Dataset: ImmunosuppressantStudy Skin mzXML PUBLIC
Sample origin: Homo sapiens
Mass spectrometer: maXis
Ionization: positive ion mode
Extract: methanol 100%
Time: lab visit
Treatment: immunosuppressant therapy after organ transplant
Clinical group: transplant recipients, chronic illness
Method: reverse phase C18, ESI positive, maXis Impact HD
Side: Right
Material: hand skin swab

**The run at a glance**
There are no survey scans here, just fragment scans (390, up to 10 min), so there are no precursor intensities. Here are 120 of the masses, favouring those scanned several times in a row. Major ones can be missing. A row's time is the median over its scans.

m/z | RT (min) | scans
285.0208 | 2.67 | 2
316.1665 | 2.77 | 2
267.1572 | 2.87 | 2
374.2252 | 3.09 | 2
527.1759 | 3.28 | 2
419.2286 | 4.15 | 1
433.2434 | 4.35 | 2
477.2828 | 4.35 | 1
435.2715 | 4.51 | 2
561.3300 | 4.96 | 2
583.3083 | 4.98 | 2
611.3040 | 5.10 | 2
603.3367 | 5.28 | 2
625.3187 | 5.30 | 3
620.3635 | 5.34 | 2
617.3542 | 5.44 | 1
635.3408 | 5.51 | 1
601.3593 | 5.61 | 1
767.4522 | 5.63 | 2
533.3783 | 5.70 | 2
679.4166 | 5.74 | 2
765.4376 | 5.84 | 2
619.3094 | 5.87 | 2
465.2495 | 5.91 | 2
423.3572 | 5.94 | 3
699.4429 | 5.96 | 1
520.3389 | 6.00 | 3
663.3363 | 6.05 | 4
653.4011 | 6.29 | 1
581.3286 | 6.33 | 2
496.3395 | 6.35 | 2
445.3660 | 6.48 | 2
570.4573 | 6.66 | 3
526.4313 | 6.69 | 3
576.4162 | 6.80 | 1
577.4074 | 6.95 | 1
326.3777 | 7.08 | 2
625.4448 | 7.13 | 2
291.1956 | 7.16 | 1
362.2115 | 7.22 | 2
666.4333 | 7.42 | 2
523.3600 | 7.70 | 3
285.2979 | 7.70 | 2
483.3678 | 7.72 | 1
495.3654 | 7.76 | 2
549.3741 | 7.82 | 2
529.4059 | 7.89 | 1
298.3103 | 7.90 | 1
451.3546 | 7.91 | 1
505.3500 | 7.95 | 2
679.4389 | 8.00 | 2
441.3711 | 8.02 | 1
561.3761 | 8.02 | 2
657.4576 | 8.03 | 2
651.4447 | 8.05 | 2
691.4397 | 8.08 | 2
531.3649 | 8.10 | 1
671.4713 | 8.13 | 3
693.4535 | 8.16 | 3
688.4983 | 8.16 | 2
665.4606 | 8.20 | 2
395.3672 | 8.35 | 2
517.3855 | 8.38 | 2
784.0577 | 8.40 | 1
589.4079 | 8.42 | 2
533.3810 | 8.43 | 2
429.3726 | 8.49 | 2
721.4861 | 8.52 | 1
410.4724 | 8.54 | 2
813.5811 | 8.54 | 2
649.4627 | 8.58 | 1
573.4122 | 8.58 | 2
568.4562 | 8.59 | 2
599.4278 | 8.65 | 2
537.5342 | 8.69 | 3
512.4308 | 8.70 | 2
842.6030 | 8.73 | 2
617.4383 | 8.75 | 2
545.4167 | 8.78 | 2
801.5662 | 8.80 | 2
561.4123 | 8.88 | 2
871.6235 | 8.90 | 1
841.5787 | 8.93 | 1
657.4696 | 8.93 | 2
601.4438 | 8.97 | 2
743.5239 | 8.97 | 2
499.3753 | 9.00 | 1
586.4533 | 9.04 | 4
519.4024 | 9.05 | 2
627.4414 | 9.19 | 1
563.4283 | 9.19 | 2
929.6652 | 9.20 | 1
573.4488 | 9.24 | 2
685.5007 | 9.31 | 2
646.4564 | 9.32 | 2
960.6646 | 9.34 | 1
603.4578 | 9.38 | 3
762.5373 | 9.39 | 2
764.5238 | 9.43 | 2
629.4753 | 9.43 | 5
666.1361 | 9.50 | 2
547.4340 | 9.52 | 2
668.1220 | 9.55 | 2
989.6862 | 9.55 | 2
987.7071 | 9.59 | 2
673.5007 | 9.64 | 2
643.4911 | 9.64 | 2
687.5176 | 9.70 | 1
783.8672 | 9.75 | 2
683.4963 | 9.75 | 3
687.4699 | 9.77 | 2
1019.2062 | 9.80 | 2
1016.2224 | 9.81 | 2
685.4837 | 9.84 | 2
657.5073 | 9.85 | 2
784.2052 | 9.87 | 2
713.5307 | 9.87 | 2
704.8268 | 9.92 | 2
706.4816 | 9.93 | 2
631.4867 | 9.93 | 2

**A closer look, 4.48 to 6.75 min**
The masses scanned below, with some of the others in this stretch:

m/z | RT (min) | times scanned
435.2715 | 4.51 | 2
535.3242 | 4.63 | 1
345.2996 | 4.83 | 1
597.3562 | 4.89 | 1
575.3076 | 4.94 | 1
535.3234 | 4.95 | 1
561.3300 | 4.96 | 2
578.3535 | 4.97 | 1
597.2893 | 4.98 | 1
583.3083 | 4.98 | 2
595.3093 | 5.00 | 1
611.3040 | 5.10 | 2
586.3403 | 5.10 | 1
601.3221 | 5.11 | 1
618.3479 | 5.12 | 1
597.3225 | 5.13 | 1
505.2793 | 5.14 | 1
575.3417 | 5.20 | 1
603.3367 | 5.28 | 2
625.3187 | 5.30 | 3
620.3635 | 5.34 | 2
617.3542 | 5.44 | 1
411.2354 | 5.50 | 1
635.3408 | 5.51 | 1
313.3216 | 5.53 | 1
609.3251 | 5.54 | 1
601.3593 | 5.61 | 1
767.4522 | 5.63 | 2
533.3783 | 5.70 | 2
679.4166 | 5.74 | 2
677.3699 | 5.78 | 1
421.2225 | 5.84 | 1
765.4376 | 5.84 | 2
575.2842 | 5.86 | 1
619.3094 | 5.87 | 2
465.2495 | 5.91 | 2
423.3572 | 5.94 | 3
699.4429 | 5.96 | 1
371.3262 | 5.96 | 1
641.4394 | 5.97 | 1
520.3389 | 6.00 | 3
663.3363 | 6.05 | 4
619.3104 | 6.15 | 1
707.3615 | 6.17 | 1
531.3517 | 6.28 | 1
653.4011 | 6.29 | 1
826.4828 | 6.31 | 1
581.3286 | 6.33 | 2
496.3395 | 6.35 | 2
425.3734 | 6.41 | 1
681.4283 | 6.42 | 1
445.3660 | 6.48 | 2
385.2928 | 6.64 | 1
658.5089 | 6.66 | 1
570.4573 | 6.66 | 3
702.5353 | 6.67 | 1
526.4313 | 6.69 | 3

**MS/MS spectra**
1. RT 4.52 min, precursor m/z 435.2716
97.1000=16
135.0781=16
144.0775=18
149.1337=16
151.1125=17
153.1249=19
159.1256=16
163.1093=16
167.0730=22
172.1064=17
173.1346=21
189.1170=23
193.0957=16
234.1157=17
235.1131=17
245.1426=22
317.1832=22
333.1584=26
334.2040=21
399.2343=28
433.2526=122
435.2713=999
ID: Low-mass fragments fit 151.1125 C10H15O+.

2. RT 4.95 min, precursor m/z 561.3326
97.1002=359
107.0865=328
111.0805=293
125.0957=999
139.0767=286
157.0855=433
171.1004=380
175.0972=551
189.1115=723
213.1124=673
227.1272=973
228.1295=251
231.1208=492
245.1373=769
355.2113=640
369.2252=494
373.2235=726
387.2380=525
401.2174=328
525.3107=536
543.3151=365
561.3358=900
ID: Neutral losses: 2 H2O to 525.3107. Low-mass fragments fit 107.0865 C8H11+.

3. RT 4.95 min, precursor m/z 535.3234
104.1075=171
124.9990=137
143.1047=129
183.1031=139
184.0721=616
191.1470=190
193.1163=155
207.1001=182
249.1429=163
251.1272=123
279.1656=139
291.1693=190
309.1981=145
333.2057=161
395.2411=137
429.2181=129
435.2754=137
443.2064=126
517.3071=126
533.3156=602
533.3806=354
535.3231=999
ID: Low-mass fragments fit 104.1075 C5H14NO+. Often a marker: 104.1075 (choline); isomers are possible.

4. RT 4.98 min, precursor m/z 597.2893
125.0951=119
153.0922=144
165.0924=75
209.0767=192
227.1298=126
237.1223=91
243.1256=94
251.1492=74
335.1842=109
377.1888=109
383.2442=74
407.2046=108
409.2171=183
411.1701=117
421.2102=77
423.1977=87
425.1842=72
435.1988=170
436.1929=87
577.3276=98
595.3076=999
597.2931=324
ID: Best ion formula, uncertain: C28H46NaO12+. This ion alone may not settle the call.

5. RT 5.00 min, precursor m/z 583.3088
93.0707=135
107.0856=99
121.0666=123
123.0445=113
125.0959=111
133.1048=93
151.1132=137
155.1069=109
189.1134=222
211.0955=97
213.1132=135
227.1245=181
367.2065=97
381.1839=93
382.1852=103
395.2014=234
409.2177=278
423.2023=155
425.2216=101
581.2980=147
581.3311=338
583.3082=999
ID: Ion formula C28H48NaO11+; adduct and structure open. A better scan would help confirm this.

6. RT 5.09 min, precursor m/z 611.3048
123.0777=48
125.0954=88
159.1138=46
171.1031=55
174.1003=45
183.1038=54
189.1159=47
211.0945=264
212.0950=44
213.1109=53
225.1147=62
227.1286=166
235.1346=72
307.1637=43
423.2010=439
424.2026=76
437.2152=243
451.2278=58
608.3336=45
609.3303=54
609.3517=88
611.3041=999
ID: Best ion formula, uncertain: C29H48NaO12+.
Assigned peaks:
  123.0777 = C6H12NaO+
  125.0954 = C8H13O+
  211.0945 = C9H16NaO4+
  227.1286 = C12H19O4+
  451.2278 = C22H36NaO8+
  611.3041 = precursor

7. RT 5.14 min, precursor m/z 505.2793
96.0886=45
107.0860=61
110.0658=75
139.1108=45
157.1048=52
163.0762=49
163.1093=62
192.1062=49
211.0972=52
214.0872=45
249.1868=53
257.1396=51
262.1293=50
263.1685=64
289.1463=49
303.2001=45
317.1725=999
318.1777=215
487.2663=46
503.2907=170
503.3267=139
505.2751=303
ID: Best ion formula, uncertain: C28H41O8+.

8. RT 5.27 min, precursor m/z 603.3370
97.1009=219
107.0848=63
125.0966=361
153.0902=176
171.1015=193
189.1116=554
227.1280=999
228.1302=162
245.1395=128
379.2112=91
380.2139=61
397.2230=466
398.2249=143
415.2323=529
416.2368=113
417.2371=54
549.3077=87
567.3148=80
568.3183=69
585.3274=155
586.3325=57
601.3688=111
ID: Best ion formula, uncertain: C30H51O12+.
Assigned peaks:
  97.1009 = C7H13+
  107.0848 = C8H11+
  125.0966 = C8H13O+
  153.0902 = C9H13O2+
  171.1015 = C9H15O3+
  189.1116 = C9H17O4+
  227.1280 = C12H19O4+
  245.1395 = C12H21O5+
  379.2112 = C21H31O6+
  397.2230 = C21H33O7+
  415.2323 = C21H35O8+
  549.3077 = C30H45O9+
  567.3148 = C30H47O10+
  585.3274 = C30H49O11+

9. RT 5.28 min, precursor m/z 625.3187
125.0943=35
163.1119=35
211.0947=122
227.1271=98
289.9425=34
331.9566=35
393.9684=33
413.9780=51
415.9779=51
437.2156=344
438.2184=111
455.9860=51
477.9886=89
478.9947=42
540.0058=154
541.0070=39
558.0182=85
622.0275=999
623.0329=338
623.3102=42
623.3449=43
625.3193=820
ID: Best ion formula, uncertain: C30H50NaO12+. A better scan would help confirm this. Much of the strong signal is not assigned to this ion.

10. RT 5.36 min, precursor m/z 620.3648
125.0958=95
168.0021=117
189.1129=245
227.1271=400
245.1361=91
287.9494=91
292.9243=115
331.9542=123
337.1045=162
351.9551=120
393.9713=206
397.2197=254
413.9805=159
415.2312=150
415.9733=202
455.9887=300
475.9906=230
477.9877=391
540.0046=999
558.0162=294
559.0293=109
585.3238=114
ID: Ion formula C30H54NO12+; adduct and structure open. Much of the strong signal is not assigned to this ion.

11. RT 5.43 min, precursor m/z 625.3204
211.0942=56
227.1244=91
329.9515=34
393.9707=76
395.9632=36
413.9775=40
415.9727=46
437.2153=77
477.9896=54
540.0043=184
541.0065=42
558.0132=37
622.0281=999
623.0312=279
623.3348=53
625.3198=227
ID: Best ion formula, uncertain: C30H50NaO12+. A better scan would help confirm this. Much of the strong signal is not assigned to this ion.

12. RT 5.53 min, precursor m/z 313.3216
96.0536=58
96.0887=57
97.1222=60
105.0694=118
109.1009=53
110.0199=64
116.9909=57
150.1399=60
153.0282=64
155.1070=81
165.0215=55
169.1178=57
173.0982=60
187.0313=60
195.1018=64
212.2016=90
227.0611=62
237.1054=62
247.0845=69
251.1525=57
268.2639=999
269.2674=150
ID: C19H41N2O+; most likely C19H40N2O as [M+H]+. No structure assigned. Confidence 0.82.
Assigned peaks:
  105.0694 = C8H9+
  109.1009 = C8H13+
  212.2016 = C13H26NO+
  268.2639 = C17H34NO+

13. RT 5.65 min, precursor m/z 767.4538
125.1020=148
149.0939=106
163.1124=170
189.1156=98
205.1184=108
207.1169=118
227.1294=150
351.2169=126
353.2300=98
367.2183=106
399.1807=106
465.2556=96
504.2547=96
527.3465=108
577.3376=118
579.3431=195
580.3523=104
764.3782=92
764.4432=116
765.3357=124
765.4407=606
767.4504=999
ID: Best ion formula, uncertain: C39H68NaO13+. This ion alone may not settle the call.

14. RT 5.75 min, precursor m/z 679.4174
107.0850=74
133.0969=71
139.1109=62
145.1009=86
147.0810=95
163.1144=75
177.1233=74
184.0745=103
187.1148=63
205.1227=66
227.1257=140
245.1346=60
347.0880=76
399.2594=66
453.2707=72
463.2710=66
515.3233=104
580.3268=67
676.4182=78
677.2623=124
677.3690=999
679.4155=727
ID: Low-mass fragments fit 145.1009 C11H13+, 133.0969 C5H13N2O2+, 107.0850 C8H11+.

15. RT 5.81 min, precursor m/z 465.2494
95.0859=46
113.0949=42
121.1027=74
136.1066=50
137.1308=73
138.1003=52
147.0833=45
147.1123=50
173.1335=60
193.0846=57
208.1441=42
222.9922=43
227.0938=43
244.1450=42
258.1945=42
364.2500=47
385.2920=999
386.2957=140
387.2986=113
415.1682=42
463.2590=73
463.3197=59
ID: C20H42NaO8S+; most likely C20H42O8S as [M+Na]+. No structure assigned. A better scan would help confirm this. Confidence 0.71.
Possible structures for C20H42O8S [M+Na]+ (probability):
  CCCCCCCCCCCCOCCOCCOCCOCCOS(=O)(=O)O 0.15
  not listed 0.85
Assigned peaks:
  95.0859 = C7H11+
  147.0833 = C7H15OS+
  173.1335 = C13H17+
  227.0938 = C8H19O5S+
  385.2920 = C20H42NaO5+

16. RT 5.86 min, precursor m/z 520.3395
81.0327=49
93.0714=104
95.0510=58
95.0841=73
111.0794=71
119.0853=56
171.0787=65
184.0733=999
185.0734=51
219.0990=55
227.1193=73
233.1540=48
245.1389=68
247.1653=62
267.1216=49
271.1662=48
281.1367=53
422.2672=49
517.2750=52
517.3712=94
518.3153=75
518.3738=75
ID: Tentatively the lipid LPC 18:2 (C26H50NO7P, [M+H]+). Confidence 0.56.
Assigned peaks:
  81.0327 = C5H5O+
  111.0794 = C7H11O+
  119.0853 = C9H11+
  171.0787 = C5H16O4P+
  184.0733 = C5H15NO4P+
  233.1540 = C15H21O2+
  271.1662 = C11H28O5P+
  422.2672 = C20H41NO6P+

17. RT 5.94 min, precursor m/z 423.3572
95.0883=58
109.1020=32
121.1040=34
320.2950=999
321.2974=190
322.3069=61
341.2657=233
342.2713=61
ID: Tentatively CCCCCC=CCC=CCCCCCCCC(=O)NCCC[N+](C)(C)CC(=O)[O-] or a related isomer (C25H46N2O3, [M+H]+). Confidence 0.61.
Assigned peaks:
  320.2950 = C21H38NO+

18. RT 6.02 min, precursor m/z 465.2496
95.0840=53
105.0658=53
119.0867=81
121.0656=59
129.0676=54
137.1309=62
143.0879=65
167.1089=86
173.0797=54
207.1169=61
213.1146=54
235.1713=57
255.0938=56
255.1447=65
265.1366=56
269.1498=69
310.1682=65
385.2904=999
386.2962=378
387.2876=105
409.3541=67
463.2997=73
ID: Best ion formula, uncertain: C20H42NaO8S+. A better scan would help confirm this. Confidence 0.70.
Possible structures for C20H42O8S [M+Na]+ (probability):
  CCCCCCCCCCCCOCCOCCOCCOCCOS(=O)(=O)O 0.15
  not listed 0.85
Assigned peaks:
  121.0656 = C8H9O+
  235.1713 = C12H27O2S+
  255.1447 = C10H23O7+
  385.2904 = C20H42NaO5+

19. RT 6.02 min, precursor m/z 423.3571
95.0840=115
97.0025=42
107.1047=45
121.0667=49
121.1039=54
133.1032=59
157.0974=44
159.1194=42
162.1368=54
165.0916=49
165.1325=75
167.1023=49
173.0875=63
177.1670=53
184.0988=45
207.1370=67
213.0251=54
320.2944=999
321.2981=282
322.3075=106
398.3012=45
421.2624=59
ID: Best ion formula, uncertain: C25H47N2O3+. Confidence 0.74.
Assigned peaks:
  97.0025 = C3HN2O2+
  157.0974 = C7H13N2O2+
  165.0916 = C10H13O2+
  207.1370 = C13H19O2+
  320.2944 = C21H38NO+

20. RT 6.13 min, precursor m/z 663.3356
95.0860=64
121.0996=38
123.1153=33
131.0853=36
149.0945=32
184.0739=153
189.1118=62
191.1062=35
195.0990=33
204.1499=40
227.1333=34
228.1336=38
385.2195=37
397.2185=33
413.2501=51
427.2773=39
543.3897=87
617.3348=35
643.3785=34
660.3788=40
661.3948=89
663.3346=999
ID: Low-mass fragments fit 131.0853 C10H11+, 95.0860 C7H11+.

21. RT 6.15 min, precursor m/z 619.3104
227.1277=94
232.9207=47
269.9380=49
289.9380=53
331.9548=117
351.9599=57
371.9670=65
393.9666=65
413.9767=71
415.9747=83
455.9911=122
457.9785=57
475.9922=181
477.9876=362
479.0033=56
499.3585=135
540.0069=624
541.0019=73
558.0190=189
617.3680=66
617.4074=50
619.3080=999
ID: Unassigned.

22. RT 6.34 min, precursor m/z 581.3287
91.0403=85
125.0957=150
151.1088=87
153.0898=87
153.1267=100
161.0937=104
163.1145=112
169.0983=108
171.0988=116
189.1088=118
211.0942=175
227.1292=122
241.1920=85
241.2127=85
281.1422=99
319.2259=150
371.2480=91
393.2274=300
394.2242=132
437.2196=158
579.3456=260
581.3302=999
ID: Best ion formula, uncertain: C29H50NaO10+. A better scan would help confirm this.

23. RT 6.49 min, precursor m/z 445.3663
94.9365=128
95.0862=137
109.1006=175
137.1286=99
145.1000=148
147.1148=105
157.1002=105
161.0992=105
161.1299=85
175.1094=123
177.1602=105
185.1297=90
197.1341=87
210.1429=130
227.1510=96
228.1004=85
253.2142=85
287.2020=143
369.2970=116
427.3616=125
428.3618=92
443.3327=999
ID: Best ion formula, uncertain: C29H49O3+. Much of the strong signal is not assigned to this ion.

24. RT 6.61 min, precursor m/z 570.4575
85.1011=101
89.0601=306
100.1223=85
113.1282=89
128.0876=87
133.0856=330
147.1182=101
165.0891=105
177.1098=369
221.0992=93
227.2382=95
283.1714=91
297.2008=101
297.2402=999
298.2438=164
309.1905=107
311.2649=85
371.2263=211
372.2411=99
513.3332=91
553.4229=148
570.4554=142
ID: Ion formula C29H64NO9+; adduct and structure open. A better scan would help confirm this.

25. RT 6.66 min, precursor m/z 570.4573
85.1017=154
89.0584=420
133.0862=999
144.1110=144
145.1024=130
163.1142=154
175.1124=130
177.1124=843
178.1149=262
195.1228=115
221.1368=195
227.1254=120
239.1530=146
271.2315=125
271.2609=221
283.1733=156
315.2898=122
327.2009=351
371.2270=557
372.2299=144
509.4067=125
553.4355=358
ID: Best ion formula, uncertain: C29H64NO9+. A better scan would help confirm this. Confidence 0.75.
Possible structures for C29H60O9 [M+NH4]+ (probability):
  CCCCCCCCCCCCCOCCOCCOCCOCCOCCOCCOCCOCCO 0.14
  CC(C)CCCCCCCCCCOCCOCCOCCOCCOCCOCCOCCOCCO 0.03
  not listed 0.83
Assigned peaks:
  85.1017 = C6H13+
  133.0862 = C6H13O3+
  175.1124 = C12H15O+
  177.1124 = C8H17O4+
  195.1228 = C8H19O5+
  239.1530 = C13H21NO3+•
  327.2009 = C14H31O8+
  371.2270 = C16H35O9+
  509.4067 = C27H57O8+

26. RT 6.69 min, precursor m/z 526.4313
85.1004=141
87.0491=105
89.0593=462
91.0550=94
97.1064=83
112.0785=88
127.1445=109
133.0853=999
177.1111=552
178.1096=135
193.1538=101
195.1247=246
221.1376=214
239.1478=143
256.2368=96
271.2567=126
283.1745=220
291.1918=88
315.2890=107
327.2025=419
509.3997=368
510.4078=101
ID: Best ion formula, uncertain: C27H60NO8+. Confidence 0.76.
Assigned peaks:
  85.1004 = C6H13+
  91.0550 = C7H7+
  195.1247 = C11H17NO2+•
  239.1478 = C10H23O6+
  283.1745 = C12H27O7+
  327.2025 = C14H31O8+

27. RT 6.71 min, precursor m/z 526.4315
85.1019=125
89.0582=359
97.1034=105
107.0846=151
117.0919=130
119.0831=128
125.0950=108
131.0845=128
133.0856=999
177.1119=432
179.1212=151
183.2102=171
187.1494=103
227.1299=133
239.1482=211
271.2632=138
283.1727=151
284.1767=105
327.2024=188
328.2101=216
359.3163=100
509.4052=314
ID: Best ion formula, uncertain: C27H60NO8+. Confidence 0.55.
Assigned peaks:
  85.1019 = C6H13+
  107.0846 = C8H11+
  117.0919 = C6H13O2+
  183.2102 = C13H27+
  187.1494 = C14H19+
  239.1482 = C10H23O6+
  271.2632 = C17H35O2+
  327.2024 = C14H31O8+
  509.4052 = C27H57O8+

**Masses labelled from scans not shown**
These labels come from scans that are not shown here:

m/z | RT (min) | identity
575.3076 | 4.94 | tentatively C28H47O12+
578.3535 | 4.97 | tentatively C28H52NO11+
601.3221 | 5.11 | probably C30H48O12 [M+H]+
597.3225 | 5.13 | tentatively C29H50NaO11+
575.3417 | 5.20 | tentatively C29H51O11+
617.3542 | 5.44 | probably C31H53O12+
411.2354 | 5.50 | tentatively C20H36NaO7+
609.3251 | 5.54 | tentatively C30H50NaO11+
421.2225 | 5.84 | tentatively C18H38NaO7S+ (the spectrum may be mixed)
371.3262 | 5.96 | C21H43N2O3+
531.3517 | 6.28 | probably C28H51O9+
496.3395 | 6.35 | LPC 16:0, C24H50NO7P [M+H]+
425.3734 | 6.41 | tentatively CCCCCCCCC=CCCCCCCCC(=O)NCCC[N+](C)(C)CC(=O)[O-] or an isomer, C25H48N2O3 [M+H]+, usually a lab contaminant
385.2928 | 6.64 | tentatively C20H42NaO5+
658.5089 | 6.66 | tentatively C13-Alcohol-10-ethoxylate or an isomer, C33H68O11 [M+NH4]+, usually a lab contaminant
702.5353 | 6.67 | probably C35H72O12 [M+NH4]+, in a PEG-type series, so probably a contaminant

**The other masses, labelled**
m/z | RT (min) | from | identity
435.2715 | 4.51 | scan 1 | not assigned
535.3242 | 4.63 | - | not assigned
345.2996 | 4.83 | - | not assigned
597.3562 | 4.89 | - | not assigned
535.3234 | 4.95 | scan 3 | not assigned
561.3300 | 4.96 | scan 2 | not assigned
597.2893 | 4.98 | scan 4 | tentatively C28H46NaO12+
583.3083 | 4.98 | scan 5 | probably C28H48NaO11+
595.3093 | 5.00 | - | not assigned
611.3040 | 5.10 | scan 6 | tentatively C29H48NaO12+
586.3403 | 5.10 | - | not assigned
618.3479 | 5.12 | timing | probably [M+NH4]+ of the molecule that gives 601.3221 (C30H48O12)
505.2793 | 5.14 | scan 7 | tentatively C28H41O8+
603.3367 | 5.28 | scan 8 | tentatively C30H51O12+
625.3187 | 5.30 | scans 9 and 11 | tentatively C30H50NaO12+ (the spectrum may be mixed)
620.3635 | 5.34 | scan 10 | probably C30H54NO12+ (the spectrum may be mixed)
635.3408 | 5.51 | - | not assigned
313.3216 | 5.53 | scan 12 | probably C19H40N2O [M+H]+
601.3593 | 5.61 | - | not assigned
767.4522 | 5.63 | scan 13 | tentatively C39H68NaO13+
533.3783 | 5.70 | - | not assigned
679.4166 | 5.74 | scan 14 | not assigned
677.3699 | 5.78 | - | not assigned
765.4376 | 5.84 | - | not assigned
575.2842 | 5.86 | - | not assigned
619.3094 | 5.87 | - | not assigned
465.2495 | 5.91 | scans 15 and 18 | probably C20H42O8S [M+Na]+
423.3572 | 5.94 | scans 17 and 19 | tentatively CCCCCC=CCC=CCCCCCCCC(=O)NCCC[N+](C)(C)CC(=O)[O-] or an isomer, C25H46N2O3 [M+H]+
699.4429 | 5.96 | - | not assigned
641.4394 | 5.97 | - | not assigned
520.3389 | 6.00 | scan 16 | tentatively LPC 18:2, C26H50NO7P [M+H]+
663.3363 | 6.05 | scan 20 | not assigned
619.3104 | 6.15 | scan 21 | not assigned
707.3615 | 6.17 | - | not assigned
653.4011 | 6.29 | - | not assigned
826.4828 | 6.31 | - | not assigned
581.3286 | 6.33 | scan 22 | tentatively C29H50NaO10+
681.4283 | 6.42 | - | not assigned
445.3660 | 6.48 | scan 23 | tentatively C29H49O3+ (the spectrum may be mixed)
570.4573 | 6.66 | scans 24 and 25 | probably C29H64NO9+, in a PEG-type series, so probably a contaminant
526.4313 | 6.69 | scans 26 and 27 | tentatively C27H60NO8+, in a PEG-type series, so probably a contaminant

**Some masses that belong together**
- At 5.11 min, 2 masses probably come from one molecule, C30H48O12: 601.3221 [M+H]+ and 618.3479 [M+NH4]+.